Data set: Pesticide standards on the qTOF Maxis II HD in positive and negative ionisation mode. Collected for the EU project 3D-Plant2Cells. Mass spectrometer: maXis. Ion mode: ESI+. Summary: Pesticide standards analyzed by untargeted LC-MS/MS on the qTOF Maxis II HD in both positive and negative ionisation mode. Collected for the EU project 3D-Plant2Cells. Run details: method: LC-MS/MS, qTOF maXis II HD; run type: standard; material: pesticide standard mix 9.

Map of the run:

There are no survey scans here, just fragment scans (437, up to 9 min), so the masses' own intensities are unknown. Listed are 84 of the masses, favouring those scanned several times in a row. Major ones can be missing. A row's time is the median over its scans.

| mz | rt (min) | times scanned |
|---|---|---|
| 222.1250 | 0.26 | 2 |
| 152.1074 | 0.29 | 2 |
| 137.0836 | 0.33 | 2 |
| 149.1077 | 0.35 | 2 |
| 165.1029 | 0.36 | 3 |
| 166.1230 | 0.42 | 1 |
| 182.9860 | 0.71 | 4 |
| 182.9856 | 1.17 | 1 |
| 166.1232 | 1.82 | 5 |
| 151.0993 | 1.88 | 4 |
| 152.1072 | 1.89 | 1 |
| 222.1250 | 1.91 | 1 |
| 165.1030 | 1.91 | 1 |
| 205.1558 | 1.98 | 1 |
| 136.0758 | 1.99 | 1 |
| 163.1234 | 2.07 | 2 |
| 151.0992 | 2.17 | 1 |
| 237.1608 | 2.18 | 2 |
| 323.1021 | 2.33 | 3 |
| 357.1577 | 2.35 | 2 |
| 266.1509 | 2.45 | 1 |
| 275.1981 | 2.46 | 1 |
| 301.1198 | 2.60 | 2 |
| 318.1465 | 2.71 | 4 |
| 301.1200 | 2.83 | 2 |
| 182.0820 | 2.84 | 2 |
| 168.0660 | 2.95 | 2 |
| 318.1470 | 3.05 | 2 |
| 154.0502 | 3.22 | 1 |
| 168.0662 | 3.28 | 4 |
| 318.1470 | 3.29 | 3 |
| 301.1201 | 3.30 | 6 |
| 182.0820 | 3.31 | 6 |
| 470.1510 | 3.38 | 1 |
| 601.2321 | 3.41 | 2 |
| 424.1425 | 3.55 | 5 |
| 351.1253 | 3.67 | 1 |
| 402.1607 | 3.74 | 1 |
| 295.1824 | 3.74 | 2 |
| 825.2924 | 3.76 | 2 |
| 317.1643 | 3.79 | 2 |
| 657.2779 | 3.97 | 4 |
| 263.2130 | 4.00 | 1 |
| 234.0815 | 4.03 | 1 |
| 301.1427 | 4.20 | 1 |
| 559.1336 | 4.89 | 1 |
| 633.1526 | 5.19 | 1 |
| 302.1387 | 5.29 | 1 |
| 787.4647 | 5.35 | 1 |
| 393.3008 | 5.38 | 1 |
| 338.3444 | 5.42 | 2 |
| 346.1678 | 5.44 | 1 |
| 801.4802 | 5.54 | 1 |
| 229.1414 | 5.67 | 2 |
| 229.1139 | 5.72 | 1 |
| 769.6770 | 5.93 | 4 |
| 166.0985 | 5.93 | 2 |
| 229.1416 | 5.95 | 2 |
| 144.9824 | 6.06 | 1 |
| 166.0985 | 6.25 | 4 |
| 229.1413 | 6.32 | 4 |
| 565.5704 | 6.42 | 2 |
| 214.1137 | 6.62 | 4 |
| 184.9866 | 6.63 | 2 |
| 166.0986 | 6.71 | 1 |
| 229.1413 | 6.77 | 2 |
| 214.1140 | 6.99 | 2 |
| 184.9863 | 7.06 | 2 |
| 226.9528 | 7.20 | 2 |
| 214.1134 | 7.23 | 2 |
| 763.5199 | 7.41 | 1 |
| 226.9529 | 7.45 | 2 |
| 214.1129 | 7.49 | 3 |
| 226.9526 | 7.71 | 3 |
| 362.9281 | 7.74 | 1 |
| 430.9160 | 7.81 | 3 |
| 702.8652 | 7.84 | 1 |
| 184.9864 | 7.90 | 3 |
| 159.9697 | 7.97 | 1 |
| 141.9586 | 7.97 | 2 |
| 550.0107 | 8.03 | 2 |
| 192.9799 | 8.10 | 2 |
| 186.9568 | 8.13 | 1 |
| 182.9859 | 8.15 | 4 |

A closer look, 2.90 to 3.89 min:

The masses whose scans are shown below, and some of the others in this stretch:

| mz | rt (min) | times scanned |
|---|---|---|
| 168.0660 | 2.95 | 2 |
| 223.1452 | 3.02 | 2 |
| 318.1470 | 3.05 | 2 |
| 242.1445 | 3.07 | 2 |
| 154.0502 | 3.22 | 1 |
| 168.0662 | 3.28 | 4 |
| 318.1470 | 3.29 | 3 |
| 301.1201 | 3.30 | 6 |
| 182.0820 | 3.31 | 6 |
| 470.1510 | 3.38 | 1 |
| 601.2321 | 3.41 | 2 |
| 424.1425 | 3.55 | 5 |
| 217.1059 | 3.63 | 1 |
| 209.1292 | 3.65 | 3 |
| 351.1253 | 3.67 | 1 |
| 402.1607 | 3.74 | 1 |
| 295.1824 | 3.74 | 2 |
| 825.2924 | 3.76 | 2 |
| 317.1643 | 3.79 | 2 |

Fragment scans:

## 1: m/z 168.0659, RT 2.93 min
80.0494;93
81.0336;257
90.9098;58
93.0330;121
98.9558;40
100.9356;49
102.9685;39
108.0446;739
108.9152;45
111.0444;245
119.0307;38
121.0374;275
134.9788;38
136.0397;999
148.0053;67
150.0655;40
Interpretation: [M+H]+ of C8H9NO3; best candidate, uncertain: methyl N-(3-hydroxyphenyl)carbamate, COC(=O)Nc1cccc(O)c1. Confidence 0.63.
Ranked candidates for C8H9NO3 [M+H]+: methyl N-(3-hydroxyphenyl)carbamate, COC(=O)Nc1cccc(O)c1: 0.63; other: 0.37
Fragment ions: 80.0494 C5H6N+; 81.0336 C5H5O+; 93.0330 C6H5O+; 108.0446 C6H6NO+; 111.0444 C6H7O2+; 136.0397 C7H6NO2+

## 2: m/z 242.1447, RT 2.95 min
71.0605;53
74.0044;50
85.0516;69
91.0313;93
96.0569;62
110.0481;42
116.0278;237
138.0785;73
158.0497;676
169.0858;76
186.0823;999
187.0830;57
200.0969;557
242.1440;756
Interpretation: [M+H]+ of C10H19N5S; best candidate, uncertain: Terbutryn, CCNc1nc(NC(C)(C)C)nc(SC)n1. Confidence 0.69.
Ranked candidates for C10H19N5S [M+H]+: Terbutryn, CCNc1nc(NC(C)(C)C)nc(SC)n1: 0.69; Prometryn, CSc1nc(NC(C)C)nc(NC(C)C)n1: 0.19; other: 0.12
Fragment ions: 71.0605 C3H7N2+; 116.0278 C3H6N3S+; 138.0785 C5H8N5+; 186.0823 C6H12N5S+; 200.0969 C7H14N5S+; 242.1440 precursor

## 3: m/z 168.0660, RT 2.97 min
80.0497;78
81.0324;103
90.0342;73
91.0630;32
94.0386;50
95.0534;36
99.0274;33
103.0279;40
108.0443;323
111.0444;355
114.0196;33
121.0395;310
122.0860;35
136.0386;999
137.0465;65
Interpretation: Composition C8H10NO3+; not identified further. A better scan would help confirm this. Confidence 0.96.
Fragment ions: 80.0497 C5H6N+; 90.0342 C6H4N+; 108.0443 C6H6NO+; 111.0444 C6H7O2+; 136.0386 C7H6NO2+

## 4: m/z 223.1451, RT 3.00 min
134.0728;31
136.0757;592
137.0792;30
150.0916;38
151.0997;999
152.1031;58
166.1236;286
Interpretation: [M+H]+, C12H18N2O2, CNC(=O)Oc1cc(C)c(N(C)C)c(C)c1, Mexacarbate [level 2].
Fragment ions: 136.0757 C8H10NO+; 150.0916 C9H12NO+; 151.0997 C9H13NO+•; 166.1236 C10H16NO+ (piece *Oc1cc(C)c(N(C)C)c(C)c1)

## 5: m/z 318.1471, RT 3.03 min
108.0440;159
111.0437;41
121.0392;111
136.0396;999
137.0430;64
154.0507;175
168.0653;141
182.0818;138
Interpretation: Neutral formula C16H16N2O4 ([M+NH4]+); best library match Desmedipham, SMILES CCOC(=O)Nc1cccc(OC(=O)Nc2ccccc2)c1.
Fragment ions: 108.0440 C6H6NO+; 111.0437 C6H7O2+; 121.0392 C6H5N2O+; 136.0396 C7H6NO2+ (piece *OC(=O)Nc1ccccc1); 154.0507 C7H8NO3+; 168.0653 C8H10NO3+; 182.0818 C9H12NO3+ (piece *Oc1cccc(NC(=O)OCC)c1)

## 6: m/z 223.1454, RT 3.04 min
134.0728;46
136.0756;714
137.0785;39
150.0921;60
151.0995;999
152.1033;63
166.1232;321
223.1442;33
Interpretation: C12H18N2O2, seen as [M+H]+. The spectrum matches Mexacarbate, CNC(=O)Oc1cc(C)c(N(C)C)c(C)c1 (MSI level 2).
Fragment ions: 136.0756 C8H10NO+; 150.0921 C9H12NO+; 151.0995 C9H13NO+•; 166.1232 C10H16NO+ (piece *Oc1cc(C)c(N(C)C)c(C)c1); 223.1442 precursor

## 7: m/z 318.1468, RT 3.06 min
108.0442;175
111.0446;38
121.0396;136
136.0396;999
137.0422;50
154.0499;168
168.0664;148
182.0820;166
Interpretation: Level 2: Desmedipham | C16H16N2O4 | [M+NH4]+ | CCOC(=O)Nc1cccc(OC(=O)Nc2ccccc2)c1.
Fragment ions: 108.0442 C6H6NO+; 111.0446 C6H7O2+; 121.0396 C6H5N2O+; 136.0396 C7H6NO2+ (piece *OC(=O)Nc1ccccc1); 154.0499 C7H8NO3+; 168.0664 C8H10NO3+; 182.0820 C9H12NO3+ (piece *Oc1cccc(NC(=O)OCC)c1)

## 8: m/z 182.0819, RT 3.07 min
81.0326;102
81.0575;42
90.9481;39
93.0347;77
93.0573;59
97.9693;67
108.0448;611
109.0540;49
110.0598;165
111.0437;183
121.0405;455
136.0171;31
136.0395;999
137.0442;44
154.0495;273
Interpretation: [M+H]+ of C9H11NO3, probably ethyl N-(3-hydroxyphenyl)carbamate, CCOC(=O)Nc1cccc(O)c1. Confidence 0.73.
Ranked candidates for C9H11NO3 [M+H]+: ethyl N-(3-hydroxyphenyl)carbamate, CCOC(=O)Nc1cccc(O)c1: 0.73; other: 0.27
Fragment ions: 108.0448 C6H6NO+ (piece *Nc1cccc(O)c1); 110.0598 C6H8NO+ (piece *Nc1cccc(O)c1); 111.0437 C6H7O2+; 136.0395 C7H6NO2+; 154.0495 C7H8NO3+

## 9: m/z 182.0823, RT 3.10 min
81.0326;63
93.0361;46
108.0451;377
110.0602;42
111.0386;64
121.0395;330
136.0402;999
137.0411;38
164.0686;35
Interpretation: [M+H]+ of C9H11NO3, probably ethyl N-(3-hydroxyphenyl)carbamate, CCOC(=O)Nc1cccc(O)c1. Confidence 0.72. Class: Benzene and substituted derivatives.
Ranked candidates for C9H11NO3 [M+H]+: ethyl N-(3-hydroxyphenyl)carbamate, CCOC(=O)Nc1cccc(O)c1: 0.72; other: 0.28
Fragment ions: 108.0451 C6H6NO+ (piece *Nc1cccc(O)c1); 110.0602 C6H8NO+ (piece *Nc1cccc(O)c1); 136.0402 C7H6NO2+

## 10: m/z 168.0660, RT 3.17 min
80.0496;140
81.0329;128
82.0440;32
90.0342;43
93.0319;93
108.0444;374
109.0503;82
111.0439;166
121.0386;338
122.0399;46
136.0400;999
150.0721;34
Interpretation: [M+H]+ of C8H9NO3; best candidate, uncertain: methyl N-(3-hydroxyphenyl)carbamate, COC(=O)Nc1cccc(O)c1. Confidence 0.64.
Ranked candidates for C8H9NO3 [M+H]+: methyl N-(3-hydroxyphenyl)carbamate, COC(=O)Nc1cccc(O)c1: 0.64; other: 0.36
Fragment ions: 80.0496 C5H6N+; 81.0329 C5H5O+; 90.0342 C6H4N+; 108.0444 C6H6NO+; 111.0439 C6H7O2+; 136.0400 C7H6NO2+

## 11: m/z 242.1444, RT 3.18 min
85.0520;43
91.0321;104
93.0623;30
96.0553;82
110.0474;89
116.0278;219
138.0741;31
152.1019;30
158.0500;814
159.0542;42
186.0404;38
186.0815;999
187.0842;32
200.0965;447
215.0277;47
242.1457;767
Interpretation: [M+H]+ of C10H19N5S; best candidate, uncertain: Terbutryn, CCNc1nc(NC(C)(C)C)nc(SC)n1. Confidence 0.68. Class: Triazines.
Ranked candidates for C10H19N5S [M+H]+: Terbutryn, CCNc1nc(NC(C)(C)C)nc(SC)n1: 0.68; Prometryn, CSc1nc(NC(C)C)nc(NC(C)C)n1: 0.19; other: 0.13
Fragment ions: 91.0321 C2H7N2S+; 96.0553 C4H6N3+; 116.0278 C3H6N3S+; 186.0815 C6H12N5S+; 200.0965 C7H14N5S+; 242.1457 precursor

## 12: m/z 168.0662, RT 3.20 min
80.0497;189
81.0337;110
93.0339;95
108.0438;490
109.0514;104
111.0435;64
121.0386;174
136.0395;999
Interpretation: [M+H]+ of C8H9NO3; best candidate, uncertain: methyl N-(3-hydroxyphenyl)carbamate, COC(=O)Nc1cccc(O)c1. Confidence 0.64. Class: Benzene and substituted derivatives.
Ranked candidates for C8H9NO3 [M+H]+: methyl N-(3-hydroxyphenyl)carbamate, COC(=O)Nc1cccc(O)c1: 0.64; other: 0.36
Fragment ions: 80.0497 C5H6N+; 81.0337 C5H5O+; 93.0339 C6H5O+; 108.0438 C6H6NO+; 111.0435 C6H7O2+; 136.0395 C7H6NO2+

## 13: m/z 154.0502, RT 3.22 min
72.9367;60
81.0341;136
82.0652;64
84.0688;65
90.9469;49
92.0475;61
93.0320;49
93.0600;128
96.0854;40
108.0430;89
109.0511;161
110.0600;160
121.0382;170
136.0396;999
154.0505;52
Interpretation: Likely formula C7H7NO3 ([M+H]+, ion C7H8NO3+). Confidence 0.90.
Fragment ions: 81.0341 C5H5O+; 82.0652 C5H8N+; 110.0600 C6H8NO+; 136.0396 C7H6NO2+; 154.0505 precursor

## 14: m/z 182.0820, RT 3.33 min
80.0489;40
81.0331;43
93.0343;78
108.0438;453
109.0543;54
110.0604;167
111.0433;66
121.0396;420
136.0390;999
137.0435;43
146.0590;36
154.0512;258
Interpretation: [M+H]+ of C9H11NO3, probably ethyl N-(3-hydroxyphenyl)carbamate, CCOC(=O)Nc1cccc(O)c1. Confidence 0.73.
Ranked candidates for C9H11NO3 [M+H]+: ethyl N-(3-hydroxyphenyl)carbamate, CCOC(=O)Nc1cccc(O)c1: 0.73; other: 0.27
Fragment ions: 80.0489 C5H6N+; 81.0331 C5H5O+; 93.0343 C6H5O+ (piece *c1cccc(O)c1); 108.0438 C6H6NO+ (piece *Nc1cccc(O)c1); 110.0604 C6H8NO+ (piece *Nc1cccc(O)c1); 136.0390 C7H6NO2+; 154.0512 C7H8NO3+

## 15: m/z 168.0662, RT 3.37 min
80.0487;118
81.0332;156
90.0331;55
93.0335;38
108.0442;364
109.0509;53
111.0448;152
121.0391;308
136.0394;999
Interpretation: [M+H]+ of C8H9NO3; best candidate, uncertain: methyl N-(3-hydroxyphenyl)carbamate, COC(=O)Nc1cccc(O)c1. Confidence 0.65. Class: Benzene and substituted derivatives.
Ranked candidates for C8H9NO3 [M+H]+: methyl N-(3-hydroxyphenyl)carbamate, COC(=O)Nc1cccc(O)c1: 0.65; other: 0.35
Fragment ions: 80.0487 C5H6N+; 81.0332 C5H5O+; 90.0331 C6H4N+; 108.0442 C6H6NO+; 111.0448 C6H7O2+; 136.0394 C7H6NO2+

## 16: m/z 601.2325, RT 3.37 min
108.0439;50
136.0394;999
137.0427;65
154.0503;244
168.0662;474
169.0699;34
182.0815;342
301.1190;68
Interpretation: [2M+H]+ of C16H16N2O4, probably Desmedipham, CCOC(=O)Nc1cccc(OC(=O)Nc2ccccc2)c1. This ion alone may not settle the call. Confidence 0.84.
Fragment ions: 108.0439 C6H6NO+; 136.0394 C7H6NO2+ (piece *OC(=O)Nc1ccccc1); 154.0503 C7H8NO3+; 168.0662 C8H10NO3+; 182.0815 C9H12NO3+ (piece *Oc1cccc(NC(=O)OCC)c1); 301.1190 C16H17N2O4+

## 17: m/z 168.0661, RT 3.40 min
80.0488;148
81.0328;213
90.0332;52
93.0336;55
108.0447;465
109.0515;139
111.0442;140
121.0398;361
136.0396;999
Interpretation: Composition C8H10NO3+; not identified further. Confidence 1.00.
Fragment ions: 80.0488 C5H6N+; 81.0328 C5H5O+; 90.0332 C6H4N+; 93.0336 C6H5O+; 108.0447 C6H6NO+; 109.0515 C6H7NO+•; 111.0442 C6H7O2+; 136.0396 C7H6NO2+

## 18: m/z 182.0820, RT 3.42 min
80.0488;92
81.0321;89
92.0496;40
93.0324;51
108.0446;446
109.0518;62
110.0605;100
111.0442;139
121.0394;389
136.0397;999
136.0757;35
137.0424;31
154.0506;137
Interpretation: Composition C9H12NO3+; not identified further. Confidence 1.00.
Fragment ions: 80.0488 C5H6N+; 92.0496 C6H6N+; 108.0446 C6H6NO+; 110.0605 C6H8NO+; 111.0442 C6H7O2+; 136.0397 C7H6NO2+; 154.0506 C7H8NO3+

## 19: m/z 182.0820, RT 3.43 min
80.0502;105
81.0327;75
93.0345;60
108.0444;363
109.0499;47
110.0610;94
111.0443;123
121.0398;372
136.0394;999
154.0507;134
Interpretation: [M+H]+ of C9H11NO3, probably ethyl N-(3-hydroxyphenyl)carbamate, CCOC(=O)Nc1cccc(O)c1. Confidence 0.73. Class: Benzene and substituted derivatives.
Ranked candidates for C9H11NO3 [M+H]+: ethyl N-(3-hydroxyphenyl)carbamate, CCOC(=O)Nc1cccc(O)c1: 0.73; other: 0.27
Fragment ions: 80.0502 C5H6N+; 93.0345 C6H5O+ (piece *c1cccc(O)c1); 108.0444 C6H6NO+ (piece *Nc1cccc(O)c1); 110.0610 C6H8NO+ (piece *Nc1cccc(O)c1); 111.0443 C6H7O2+; 136.0394 C7H6NO2+; 154.0507 C7H8NO3+

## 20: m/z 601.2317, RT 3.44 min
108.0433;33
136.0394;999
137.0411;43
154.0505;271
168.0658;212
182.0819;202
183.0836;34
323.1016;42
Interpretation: [2M+H]+ of C16H16N2O4, probably Desmedipham, CCOC(=O)Nc1cccc(OC(=O)Nc2ccccc2)c1. This ion alone may not settle the call. Confidence 0.82.
Fragment ions: 136.0394 C7H6NO2+ (piece *OC(=O)Nc1ccccc1); 154.0505 C7H8NO3+; 168.0658 C8H10NO3+; 182.0819 C9H12NO3+ (piece *Oc1cccc(NC(=O)OCC)c1); 323.1016 C18H15N2O4+

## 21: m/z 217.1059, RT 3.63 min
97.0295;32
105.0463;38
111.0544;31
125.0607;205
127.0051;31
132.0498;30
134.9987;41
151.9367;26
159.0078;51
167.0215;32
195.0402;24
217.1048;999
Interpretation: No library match. No confident formula.

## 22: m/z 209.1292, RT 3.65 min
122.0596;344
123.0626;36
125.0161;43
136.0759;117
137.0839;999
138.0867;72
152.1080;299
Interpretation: C11H16N2O2, seen as [M+H]+. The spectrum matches Aminocarb, CNC(=O)Oc1ccc(N(C)C)c(C)c1 (MSI level 2).
Fragment ions: 122.0596 C7H8NO+; 136.0759 C8H10NO+; 137.0839 C8H11NO+•; 152.1080 C9H14NO+ (piece *Oc1ccc(N(C)C)c(C)c1)

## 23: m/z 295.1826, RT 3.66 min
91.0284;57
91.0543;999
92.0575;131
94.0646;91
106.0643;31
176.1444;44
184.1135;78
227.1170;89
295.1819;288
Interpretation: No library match. Candidate ion formulas, none certain: C19H23N2O+ 0.88. Top candidate: [M+H]+ of C19H22N2O. Under C19H23N2O+: peaks explained: 184.1135 C13H14N+, 176.1444 C12H18N+, 94.0646 C6H8N+, 91.0543 C7H7+, 91.0284 C5H3N2+.

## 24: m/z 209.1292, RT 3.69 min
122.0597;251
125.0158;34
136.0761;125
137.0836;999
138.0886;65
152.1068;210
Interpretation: [M+H]+, C11H16N2O2, CNC(=O)Oc1ccc(N(C)C)c(C)c1, Aminocarb [level 2].
Fragment ions: 122.0597 C7H8NO+; 136.0761 C8H10NO+; 137.0836 C8H11NO+•; 152.1068 C9H14NO+ (piece *Oc1ccc(N(C)C)c(C)c1)

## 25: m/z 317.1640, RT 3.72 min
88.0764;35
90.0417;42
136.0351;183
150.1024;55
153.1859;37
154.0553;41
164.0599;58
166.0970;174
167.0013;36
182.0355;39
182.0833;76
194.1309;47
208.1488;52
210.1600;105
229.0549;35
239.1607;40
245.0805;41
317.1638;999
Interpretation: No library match. No confident formula. Small ions: 150.1024 C8H12N3+, 88.0764 C4H10NO+.

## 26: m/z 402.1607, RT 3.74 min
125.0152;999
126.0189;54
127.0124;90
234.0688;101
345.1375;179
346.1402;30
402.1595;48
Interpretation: Best ion formula, uncertain: C21H25ClN3O3+. Confidence 0.51.
Fragment ions: 125.0152 C7H6Cl+; 234.0688 C13H13ClNO+; 345.1375 C19H22ClN2O2+; 402.1595 precursor

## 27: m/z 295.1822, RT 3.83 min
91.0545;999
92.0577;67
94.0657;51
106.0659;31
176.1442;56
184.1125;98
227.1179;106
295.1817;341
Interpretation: Likely formula C19H22N2O ([M+H]+, ion C19H23N2O+). Confidence 0.87.
Fragment ions: 91.0545 C7H7+; 94.0657 C6H8N+; 176.1442 C12H18N+; 184.1125 C13H14N+; 227.1179 C14H15N2O+; 295.1817 precursor

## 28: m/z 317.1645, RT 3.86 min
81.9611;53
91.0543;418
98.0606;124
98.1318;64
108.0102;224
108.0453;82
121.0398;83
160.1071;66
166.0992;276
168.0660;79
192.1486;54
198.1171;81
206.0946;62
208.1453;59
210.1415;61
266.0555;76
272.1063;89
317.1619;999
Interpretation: Comes out with scan 27, and the two masses fit one molecule, C19H22N2O, as [M+H]+ there and [M+Na]+ here. From this scan alone: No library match. No confident formula. Losses from the precursor: C2H7N to 272.1063. Small ions: 108.0453 C6H6NO+, 98.0606 C5H8NO+, 91.0543 C7H7+. Often a marker: 91.0543 (benzyl or tropylium); isomers are possible.

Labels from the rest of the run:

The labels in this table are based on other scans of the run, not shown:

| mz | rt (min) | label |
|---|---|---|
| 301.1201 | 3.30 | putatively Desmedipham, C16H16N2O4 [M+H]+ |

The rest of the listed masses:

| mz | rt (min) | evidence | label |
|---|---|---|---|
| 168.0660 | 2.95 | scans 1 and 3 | tentatively methyl N-(3-hydroxyphenyl)carbamate, C8H9NO3 [M+H]+ |
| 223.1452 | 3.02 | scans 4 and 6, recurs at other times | putatively Mexacarbate, C12H18N2O2 [M+H]+ (perhaps background, or a peak's tail) |
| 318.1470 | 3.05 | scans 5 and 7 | putatively Desmedipham, C16H16N2O4 [M+NH4]+ |
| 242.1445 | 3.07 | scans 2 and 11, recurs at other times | tentatively Terbutryn, C10H19N5S [M+H]+ (perhaps background, or a peak's tail) |
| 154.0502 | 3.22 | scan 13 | probably C7H7NO3 [M+H]+ |
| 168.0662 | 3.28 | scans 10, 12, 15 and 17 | tentatively methyl N-(3-hydroxyphenyl)carbamate, C8H9NO3 [M+H]+ |
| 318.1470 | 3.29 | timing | probably [M+NH4]+ of the molecule that gives 301.1201 (putatively Desmedipham) |
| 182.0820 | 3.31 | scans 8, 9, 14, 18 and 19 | likely ethyl N-(3-hydroxyphenyl)carbamate, C9H11NO3 [M+H]+ |
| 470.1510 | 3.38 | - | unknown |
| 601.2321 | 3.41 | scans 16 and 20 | likely Desmedipham, C16H16N2O4 [2M+H]+ |
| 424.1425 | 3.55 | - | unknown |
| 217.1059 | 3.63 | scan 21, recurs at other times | unknown (perhaps background, or a peak's tail) |
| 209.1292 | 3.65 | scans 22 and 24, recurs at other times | putatively Aminocarb, C11H16N2O2 [M+H]+ (perhaps background, or a peak's tail) |
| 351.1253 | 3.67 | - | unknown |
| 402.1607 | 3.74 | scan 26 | tentatively C21H25ClN3O3+ |
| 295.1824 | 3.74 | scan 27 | probably C19H22N2O [M+H]+ |
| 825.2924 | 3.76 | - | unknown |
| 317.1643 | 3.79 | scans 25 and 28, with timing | probably [M+Na]+ of the molecule that gives 295.1824 (C19H22N2O) |

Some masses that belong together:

- At 3.30 min, 2 masses probably come from one molecule, putatively Desmedipham (C16H16N2O4): 301.1201 [M+H]+ and 318.1470 [M+NH4]+.
- At 3.74 min, 2 masses probably come from one molecule, C19H22N2O: 295.1824 [M+H]+ and 317.1643 [M+Na]+.